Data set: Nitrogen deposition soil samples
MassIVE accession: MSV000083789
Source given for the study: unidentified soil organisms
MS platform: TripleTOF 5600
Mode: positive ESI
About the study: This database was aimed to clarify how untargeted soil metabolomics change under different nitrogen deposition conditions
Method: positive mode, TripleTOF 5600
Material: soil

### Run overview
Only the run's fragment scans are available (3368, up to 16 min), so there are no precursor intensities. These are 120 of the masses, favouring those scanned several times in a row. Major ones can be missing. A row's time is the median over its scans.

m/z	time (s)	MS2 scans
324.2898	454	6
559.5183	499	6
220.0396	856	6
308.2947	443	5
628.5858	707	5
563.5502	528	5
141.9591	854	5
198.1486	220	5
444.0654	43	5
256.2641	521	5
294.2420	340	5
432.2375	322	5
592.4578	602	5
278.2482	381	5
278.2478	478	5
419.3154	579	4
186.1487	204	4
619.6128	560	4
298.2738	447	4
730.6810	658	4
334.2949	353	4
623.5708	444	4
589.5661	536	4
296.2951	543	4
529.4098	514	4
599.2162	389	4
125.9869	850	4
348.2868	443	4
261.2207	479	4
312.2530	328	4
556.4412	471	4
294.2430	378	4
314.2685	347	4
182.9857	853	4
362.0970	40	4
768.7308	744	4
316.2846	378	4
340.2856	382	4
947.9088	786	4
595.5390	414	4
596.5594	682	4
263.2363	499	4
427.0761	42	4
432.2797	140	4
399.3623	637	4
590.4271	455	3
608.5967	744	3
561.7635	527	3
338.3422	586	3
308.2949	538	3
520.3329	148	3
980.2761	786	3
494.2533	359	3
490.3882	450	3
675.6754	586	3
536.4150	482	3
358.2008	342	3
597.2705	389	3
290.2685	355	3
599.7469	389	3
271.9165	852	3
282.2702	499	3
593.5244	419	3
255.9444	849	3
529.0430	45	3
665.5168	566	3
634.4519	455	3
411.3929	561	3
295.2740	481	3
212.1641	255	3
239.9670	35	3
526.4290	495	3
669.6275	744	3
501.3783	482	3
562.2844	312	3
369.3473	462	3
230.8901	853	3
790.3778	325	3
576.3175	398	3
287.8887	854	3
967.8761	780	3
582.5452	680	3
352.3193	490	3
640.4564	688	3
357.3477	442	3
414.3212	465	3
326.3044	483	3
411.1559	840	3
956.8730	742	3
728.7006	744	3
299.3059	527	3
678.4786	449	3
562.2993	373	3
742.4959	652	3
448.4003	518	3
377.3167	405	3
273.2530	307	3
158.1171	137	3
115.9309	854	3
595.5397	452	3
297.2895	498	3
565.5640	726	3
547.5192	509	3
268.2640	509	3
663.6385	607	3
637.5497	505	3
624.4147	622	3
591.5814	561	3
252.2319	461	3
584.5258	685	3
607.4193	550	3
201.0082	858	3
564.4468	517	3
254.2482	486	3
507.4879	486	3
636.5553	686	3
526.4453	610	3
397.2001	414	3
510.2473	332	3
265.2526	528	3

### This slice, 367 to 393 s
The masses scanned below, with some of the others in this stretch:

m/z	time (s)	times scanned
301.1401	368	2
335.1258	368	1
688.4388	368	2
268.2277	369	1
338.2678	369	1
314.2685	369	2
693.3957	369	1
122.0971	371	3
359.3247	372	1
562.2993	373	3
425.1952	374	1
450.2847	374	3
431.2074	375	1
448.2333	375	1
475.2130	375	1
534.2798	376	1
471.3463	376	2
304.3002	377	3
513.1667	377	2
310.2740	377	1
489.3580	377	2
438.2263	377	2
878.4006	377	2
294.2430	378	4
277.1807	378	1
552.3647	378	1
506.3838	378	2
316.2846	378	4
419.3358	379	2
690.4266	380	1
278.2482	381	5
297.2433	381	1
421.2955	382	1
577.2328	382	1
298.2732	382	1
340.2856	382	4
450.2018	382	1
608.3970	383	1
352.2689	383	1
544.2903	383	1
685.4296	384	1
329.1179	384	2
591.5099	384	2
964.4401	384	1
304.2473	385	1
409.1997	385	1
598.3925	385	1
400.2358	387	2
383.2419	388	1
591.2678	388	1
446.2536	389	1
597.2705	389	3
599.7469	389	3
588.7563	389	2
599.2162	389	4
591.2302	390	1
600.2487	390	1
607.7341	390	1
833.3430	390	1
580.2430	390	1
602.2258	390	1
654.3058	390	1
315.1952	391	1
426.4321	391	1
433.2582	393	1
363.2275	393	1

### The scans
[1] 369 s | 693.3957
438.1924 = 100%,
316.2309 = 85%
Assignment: Likely formula C35H54N6O7 ([M+Na]+, ion C35H54N6NaO7+). This ion alone may not settle the call.
Peaks: 316.2309 C12H31N5NaO3+

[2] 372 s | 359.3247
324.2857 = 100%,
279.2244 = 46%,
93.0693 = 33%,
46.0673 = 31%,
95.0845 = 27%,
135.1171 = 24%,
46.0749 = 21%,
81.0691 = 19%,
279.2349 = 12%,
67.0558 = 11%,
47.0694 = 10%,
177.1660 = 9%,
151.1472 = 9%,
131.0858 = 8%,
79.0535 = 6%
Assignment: Fragments with one fitting formula: 135.1171 C10H15+, 131.0858 C10H11+. Formula: undetermined. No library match.

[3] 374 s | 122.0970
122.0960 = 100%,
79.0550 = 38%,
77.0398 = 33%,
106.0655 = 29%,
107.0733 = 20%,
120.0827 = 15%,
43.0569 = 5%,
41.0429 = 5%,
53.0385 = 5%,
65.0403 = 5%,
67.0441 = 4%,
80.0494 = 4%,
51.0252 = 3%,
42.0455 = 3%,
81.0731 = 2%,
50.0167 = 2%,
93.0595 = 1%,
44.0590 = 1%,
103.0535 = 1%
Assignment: Likely formula C8H11N ([M+H]+, ion C8H12N+).
Peaks: 53.0385 C4H5+ (C4H7N lost); 77.0398 C6H5+ (C2H7N lost); 79.0550 C6H7+ (C2H5N lost); 80.0494 C5H6N+ (C3H6 lost); 106.0655 C7H8N+ (CH4 lost); 122.0960 C8H12N+ (precursor)
Ranked candidates for C8H11N [M+H]+: 2,4,6-Trimethylpyridine, Cc1cc(C)nc(C)c1, p=0.28; 2,3,6-trimethylpyridine, Cc1ccc(C)c(C)n1, p=0.06; 2,3,5-Trimethylpyridine, Cc1cnc(C)c(C)c1, p=0.04; not listed, p=0.62

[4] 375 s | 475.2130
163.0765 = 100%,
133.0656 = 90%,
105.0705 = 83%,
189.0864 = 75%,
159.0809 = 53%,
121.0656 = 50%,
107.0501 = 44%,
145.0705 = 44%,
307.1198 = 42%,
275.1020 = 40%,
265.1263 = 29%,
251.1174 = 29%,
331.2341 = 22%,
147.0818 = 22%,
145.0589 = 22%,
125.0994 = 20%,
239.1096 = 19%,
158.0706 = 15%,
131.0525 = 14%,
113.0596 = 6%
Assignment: Tentative composition C29H31O6+. This ion alone may not settle the call.
Peaks: 105.0705 C8H9+; 107.0501 C7H7O+; 113.0596 C6H9O2+; 121.0656 C8H9O+; 133.0656 C9H9O+; 147.0818 C10H11O+; 159.0809 C11H11O+; 163.0765 C10H11O2+; 307.1198 C16H19O6+

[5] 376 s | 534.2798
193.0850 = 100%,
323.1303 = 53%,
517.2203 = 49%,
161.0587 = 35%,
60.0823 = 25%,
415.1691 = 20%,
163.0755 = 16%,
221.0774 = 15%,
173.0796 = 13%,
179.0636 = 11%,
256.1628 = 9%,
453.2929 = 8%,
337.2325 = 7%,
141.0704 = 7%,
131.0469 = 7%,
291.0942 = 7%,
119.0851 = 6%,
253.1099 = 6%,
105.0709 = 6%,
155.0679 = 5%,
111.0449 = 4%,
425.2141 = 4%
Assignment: Fragments with one fitting formula: 141.0704 C11H9+, 105.0709 C8H9+. Formula: undetermined. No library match.

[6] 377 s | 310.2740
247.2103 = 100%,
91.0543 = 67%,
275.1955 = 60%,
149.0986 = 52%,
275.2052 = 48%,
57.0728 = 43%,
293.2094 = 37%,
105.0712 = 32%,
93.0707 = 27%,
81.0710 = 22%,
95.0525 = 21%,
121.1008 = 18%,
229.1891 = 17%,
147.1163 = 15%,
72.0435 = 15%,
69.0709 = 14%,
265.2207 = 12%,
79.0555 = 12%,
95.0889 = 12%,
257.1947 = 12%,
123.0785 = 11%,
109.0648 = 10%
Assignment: Tentative composition C19H36NO2+. Some main peaks are unassigned, so the spectrum may be mixed.

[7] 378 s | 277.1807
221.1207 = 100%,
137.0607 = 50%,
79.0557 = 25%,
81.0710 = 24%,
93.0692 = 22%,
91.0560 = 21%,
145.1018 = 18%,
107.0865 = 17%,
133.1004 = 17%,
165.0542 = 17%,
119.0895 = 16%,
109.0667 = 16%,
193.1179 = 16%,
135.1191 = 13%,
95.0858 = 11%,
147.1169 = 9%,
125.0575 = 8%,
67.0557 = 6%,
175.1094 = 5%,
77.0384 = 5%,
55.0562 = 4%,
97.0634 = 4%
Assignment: Tentative composition C17H25O3+.

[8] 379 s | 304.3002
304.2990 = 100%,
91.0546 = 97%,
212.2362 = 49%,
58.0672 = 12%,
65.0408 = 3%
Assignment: Benzododecinium, CCCCCCCCCCCC[N+](C)(C)Cc1ccccc1 or a close isomer (C21H38N, [M]+). Likely class: Benzene and substituted derivatives.
Peaks: 91.0546 C7H7+; 212.2362 C14H30N+ (C7H8 lost); 304.2990 C21H38N+ (precursor)
Ranked candidates for C21H38N [M]+: Benzododecinium, CCCCCCCCCCCC[N+](C)(C)Cc1ccccc1, p=0.48; not listed, p=0.52

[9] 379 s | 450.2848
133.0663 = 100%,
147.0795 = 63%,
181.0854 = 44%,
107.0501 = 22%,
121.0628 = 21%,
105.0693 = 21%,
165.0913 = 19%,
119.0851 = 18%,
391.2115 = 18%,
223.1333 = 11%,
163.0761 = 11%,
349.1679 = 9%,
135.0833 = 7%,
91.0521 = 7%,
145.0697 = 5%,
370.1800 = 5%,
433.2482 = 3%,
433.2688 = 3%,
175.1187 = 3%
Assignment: Likely formula C25H36O6 ([M+NH4]+, ion C25H40NO6+). Likely class: Benzene and substituted derivatives.
Peaks: 105.0693 C8H9+; 107.0501 C7H7O+; 119.0851 C9H11+; 133.0663 C9H9O+; 147.0795 C10H11O+; 163.0761 C10H11O2+; 165.0913 C10H13O2+; 181.0854 C10H13O3+; 223.1333 C13H19O3+; 349.1679 C19H25O6+; 391.2115 C22H31O6+ (C3H9N lost)

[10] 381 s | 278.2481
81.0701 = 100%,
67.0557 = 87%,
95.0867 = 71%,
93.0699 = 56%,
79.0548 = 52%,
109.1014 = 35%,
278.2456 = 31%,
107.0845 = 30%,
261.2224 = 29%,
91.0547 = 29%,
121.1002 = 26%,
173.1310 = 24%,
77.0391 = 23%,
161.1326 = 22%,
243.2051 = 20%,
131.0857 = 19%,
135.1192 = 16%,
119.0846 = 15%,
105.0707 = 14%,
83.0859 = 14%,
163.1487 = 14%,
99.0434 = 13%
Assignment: Composition C18H32NO+; not identified further.
Peaks: 77.0391 C6H5+; 79.0548 C6H7+; 81.0701 C6H9+; 83.0859 C6H11+; 91.0547 C7H7+; 93.0699 C7H9+; 95.0867 C7H11+; 105.0707 C8H9+; 107.0845 C8H11+; 109.1014 C8H13+; 119.0846 C9H11+; 121.1002 C9H13+; 131.0857 C10H11+; 161.1326 C12H17+; 163.1487 C12H19+; 261.2224 C18H29O+ (NH3 lost); 278.2456 C18H32NO+ (precursor)

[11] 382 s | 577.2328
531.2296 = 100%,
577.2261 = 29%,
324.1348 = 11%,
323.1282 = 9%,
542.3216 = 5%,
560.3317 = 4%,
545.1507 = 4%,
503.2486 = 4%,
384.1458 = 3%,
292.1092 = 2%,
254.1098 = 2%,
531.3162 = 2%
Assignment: Losses from the precursor: CH2O2 to 531.2296. Formula candidates: C35H33N2O6+ 0.43. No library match.

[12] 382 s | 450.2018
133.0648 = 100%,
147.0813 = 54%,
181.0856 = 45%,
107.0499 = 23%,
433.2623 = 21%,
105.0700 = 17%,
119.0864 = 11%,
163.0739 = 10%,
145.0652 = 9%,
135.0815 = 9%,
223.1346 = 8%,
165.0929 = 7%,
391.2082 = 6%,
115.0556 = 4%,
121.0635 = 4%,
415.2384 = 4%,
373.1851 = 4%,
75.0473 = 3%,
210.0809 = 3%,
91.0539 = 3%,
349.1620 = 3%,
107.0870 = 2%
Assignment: Tentative composition C25H28N3O5+.
Peaks: 105.0700 C8H9+; 107.0499 C7H7O+; 115.0556 C9H7+; 119.0864 C9H11+; 133.0648 C9H9O+; 135.0815 C9H11O+; 145.0652 C10H9O+; 147.0813 C10H11O+; 181.0856 C10H13O3+; 223.1346 C13H19O3+

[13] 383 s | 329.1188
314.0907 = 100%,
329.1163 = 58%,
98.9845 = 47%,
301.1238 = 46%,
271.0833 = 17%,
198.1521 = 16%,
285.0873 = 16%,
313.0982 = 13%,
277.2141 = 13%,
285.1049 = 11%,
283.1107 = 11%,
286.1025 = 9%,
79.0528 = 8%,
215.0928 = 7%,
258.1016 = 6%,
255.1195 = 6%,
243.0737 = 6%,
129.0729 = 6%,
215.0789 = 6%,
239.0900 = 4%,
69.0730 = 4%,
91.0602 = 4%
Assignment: Tentative composition C22H17O3+. A better scan would help confirm this.

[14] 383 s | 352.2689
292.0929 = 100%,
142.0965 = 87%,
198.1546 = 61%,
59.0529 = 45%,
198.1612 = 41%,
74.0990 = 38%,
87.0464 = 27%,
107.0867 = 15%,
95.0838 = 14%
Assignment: Tentative composition C17H38NO6+. The call may need more than this one scan.

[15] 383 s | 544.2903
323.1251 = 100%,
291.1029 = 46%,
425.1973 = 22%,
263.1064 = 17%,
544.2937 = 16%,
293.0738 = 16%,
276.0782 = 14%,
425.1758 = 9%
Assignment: Likely formula C30H38O8 ([M+NH4]+, ion C30H42NO8+).

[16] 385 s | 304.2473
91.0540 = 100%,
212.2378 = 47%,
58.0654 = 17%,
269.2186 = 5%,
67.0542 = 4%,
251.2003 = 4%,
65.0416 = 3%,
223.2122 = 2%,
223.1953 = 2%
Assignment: Formula candidates: C16H34NO4+ 0.82. Assuming C16H34NO4+: assigned ions: 212.2378 C14H30N+, 91.0540 C7H7+, 58.0654 C3H8N+. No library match.

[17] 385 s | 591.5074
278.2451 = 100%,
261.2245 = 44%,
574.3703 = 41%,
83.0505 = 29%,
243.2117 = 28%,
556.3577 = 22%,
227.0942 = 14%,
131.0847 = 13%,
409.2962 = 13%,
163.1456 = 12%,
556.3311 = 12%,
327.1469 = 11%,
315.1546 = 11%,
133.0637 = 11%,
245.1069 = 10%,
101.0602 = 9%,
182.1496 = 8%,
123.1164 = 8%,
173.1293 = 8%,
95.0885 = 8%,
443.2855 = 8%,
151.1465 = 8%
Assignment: Tentative composition C36H67N2O4+. A better scan would help confirm this.

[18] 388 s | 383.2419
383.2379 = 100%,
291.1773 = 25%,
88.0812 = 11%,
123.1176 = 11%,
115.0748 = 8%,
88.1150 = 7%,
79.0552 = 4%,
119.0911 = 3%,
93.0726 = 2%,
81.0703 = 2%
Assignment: Fragments with one fitting formula: 123.1176 C9H15+, 81.0703 C6H9+, 79.0552 C6H7+. Formula: undetermined. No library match.

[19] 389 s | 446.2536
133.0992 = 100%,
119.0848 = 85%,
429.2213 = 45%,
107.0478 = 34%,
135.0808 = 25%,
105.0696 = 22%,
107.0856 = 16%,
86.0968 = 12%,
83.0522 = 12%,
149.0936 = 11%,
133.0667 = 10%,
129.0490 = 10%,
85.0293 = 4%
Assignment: Fragments with one fitting formula: 107.0856 C8H11+, 86.0968 C5H12N+. Formula: undetermined. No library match.

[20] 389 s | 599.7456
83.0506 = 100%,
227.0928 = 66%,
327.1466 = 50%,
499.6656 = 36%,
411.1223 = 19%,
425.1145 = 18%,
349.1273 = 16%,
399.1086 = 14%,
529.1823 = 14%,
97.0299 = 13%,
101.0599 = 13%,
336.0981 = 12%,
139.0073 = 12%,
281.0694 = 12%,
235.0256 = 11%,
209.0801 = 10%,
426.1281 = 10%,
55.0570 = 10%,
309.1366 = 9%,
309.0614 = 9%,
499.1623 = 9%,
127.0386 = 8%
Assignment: Fragments with one fitting formula: 97.0299 C5H5O2+, 83.0506 C5H7O+. Formula: undetermined. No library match.

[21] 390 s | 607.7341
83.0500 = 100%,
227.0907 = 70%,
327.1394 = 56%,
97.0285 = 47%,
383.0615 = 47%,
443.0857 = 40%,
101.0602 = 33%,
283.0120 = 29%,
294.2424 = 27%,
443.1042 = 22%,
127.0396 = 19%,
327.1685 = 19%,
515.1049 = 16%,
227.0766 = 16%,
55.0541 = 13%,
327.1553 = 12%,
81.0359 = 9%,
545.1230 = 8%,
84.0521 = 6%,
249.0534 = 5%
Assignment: Fragments with one fitting formula: 83.0500 C5H7O+, 55.0541 C4H7+. Formula: undetermined. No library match.

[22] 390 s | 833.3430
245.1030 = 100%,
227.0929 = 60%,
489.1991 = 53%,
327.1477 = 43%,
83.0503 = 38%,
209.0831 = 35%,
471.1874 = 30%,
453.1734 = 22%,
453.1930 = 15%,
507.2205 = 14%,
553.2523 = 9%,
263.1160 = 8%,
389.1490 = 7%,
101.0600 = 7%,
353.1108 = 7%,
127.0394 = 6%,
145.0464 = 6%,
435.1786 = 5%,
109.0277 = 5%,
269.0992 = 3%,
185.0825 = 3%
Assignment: Tentative composition C38H57O20+.
Peaks: 83.0503 C5H7O+; 101.0600 C5H9O2+; 109.0277 C6H5O2+; 127.0394 C6H7O3+; 227.0929 C11H15O5+; 245.1030 C11H17O6+; 353.1108 C13H21O11+; 453.1930 C26H29O7+; 471.1874 C22H31O11+; 489.1991 C22H33O12+; 507.2205 C26H35O10+; 553.2523 C24H41O14+

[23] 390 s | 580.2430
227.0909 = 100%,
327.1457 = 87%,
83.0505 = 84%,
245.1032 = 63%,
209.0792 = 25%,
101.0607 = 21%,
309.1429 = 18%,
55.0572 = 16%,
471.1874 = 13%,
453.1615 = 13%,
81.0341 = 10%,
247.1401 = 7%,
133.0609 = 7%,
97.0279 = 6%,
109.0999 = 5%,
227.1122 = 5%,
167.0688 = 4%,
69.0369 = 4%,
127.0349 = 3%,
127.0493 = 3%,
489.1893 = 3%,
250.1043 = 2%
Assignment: Fragments with one fitting formula: 101.0607 C5H9O2+, 83.0505 C5H7O+. Formula: undetermined. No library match.

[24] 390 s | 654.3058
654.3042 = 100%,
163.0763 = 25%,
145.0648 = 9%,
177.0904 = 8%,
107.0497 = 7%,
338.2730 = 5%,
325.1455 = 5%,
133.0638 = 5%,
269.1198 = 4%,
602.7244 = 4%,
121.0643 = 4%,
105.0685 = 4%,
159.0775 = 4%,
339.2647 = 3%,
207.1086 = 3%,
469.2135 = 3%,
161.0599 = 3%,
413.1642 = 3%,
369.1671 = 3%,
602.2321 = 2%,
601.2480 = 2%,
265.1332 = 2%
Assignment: Tentative composition C39H44NO8+.
Peaks: 107.0497 C7H7O+; 121.0643 C8H9O+; 133.0638 C9H9O+; 145.0648 C10H9O+; 161.0599 C10H9O2+; 163.0763 C10H11O2+; 177.0904 C11H13O2+; 325.1455 C20H21O4+; 369.1671 C29H21+; 654.3042 C39H44NO8+ (precursor)

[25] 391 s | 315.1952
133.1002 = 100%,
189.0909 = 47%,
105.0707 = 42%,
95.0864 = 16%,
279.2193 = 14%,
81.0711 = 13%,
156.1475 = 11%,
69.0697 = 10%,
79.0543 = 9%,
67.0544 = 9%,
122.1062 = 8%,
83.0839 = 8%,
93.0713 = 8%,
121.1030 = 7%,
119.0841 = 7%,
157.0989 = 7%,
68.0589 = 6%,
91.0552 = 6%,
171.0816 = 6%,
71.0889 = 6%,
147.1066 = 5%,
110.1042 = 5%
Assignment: Tentative composition C20H27O3+. A better scan would help confirm this.
Peaks: 67.0544 C5H7+; 69.0697 C5H9+; 79.0543 C6H7+; 81.0711 C6H9+; 91.0552 C7H7+; 93.0713 C7H9+; 95.0864 C7H11+; 105.0707 C8H9+; 133.1002 C10H13+; 171.0816 C12H11O+; 189.0909 C12H13O2+

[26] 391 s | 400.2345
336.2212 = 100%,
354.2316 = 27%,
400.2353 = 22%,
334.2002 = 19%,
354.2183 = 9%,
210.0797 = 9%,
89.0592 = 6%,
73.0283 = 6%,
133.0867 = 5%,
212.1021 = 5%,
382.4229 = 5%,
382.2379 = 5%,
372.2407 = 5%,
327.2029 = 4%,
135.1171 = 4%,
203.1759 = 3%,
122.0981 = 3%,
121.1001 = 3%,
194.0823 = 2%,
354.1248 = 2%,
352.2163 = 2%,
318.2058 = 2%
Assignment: Losses from the precursor: CH2O2 to 354.2316, CH2O2 + H2O to 336.2212. Fragments with one fitting formula: 89.0592 C4H9O2+, 73.0283 C3H5O2+. Formula: undetermined. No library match.

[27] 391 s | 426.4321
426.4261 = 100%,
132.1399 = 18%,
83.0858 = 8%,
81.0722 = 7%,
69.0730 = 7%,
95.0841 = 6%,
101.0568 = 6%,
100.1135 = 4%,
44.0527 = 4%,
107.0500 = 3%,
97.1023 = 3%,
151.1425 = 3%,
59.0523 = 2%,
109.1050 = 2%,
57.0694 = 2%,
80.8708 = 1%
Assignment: Fragments with one fitting formula: 132.1399 C7H18NO+, 107.0500 C7H7O+, 100.1135 C6H14N+, 97.1023 C7H13+, 83.0858 C6H11+, 57.0694 C4H9+. Formula: undetermined. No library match.

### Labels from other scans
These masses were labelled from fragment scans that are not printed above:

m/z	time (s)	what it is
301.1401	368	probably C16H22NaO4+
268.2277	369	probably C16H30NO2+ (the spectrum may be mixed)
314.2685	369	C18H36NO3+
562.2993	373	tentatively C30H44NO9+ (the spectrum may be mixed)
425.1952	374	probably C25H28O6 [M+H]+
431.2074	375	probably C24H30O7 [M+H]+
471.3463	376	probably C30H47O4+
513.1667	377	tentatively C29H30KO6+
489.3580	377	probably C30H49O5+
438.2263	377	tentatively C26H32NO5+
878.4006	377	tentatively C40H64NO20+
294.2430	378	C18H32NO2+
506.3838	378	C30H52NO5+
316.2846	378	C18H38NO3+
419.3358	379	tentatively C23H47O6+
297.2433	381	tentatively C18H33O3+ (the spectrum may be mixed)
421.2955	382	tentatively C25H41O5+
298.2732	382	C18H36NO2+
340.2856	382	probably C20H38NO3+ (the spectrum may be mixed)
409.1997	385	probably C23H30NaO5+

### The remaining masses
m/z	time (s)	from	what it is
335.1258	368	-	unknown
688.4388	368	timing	probably [M+NH4]+ of the molecule that gives 693.3957 (C35H54N6O7)
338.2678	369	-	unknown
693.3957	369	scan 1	probably C35H54N6O7 [M+Na]+
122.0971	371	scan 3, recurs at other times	probably C8H11N [M+H]+ (perhaps background, or a peak's tail)
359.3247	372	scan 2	unknown
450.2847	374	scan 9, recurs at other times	probably C25H36O6 [M+NH4]+ (perhaps background, or a peak's tail)
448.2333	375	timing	probably [M+NH4]+ of the molecule that gives 431.2074 (C24H30O7)
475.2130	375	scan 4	tentatively C29H31O6+
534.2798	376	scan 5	unknown
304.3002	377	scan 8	Benzododecinium or an isomer, C21H38N [M]+, usually a lab contaminant
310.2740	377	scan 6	tentatively C19H36NO2+ (the spectrum may be mixed)
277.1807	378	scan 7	tentatively C17H25O3+
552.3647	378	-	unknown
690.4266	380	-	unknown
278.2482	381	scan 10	C18H32NO+
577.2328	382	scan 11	unknown
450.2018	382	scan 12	tentatively C25H28N3O5+
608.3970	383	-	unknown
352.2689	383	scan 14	tentatively C17H38NO6+
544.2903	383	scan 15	probably C30H38O8 [M+NH4]+
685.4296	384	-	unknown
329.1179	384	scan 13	tentatively C22H17O3+
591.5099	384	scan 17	tentatively C36H67N2O4+
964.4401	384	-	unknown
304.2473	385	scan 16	unknown
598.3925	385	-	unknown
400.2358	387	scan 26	unknown
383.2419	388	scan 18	unknown
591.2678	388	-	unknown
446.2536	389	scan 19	unknown
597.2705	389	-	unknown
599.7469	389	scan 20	unknown
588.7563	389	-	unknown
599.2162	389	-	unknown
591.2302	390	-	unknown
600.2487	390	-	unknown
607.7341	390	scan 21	unknown
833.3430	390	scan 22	tentatively C38H57O20+
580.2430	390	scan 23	unknown
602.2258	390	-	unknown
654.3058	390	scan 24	tentatively C39H44NO8+
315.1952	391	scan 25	tentatively C20H27O3+
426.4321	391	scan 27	unknown
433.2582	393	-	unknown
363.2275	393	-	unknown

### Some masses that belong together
- At 369 s, 2 masses probably come from one molecule, C35H54N6O7: 693.3957 [M+Na]+ and 688.4388 [M+NH4]+.
- At 375 s, 2 masses probably come from one molecule, C24H30O7: 431.2074 [M+H]+ and 448.2333 [M+NH4]+.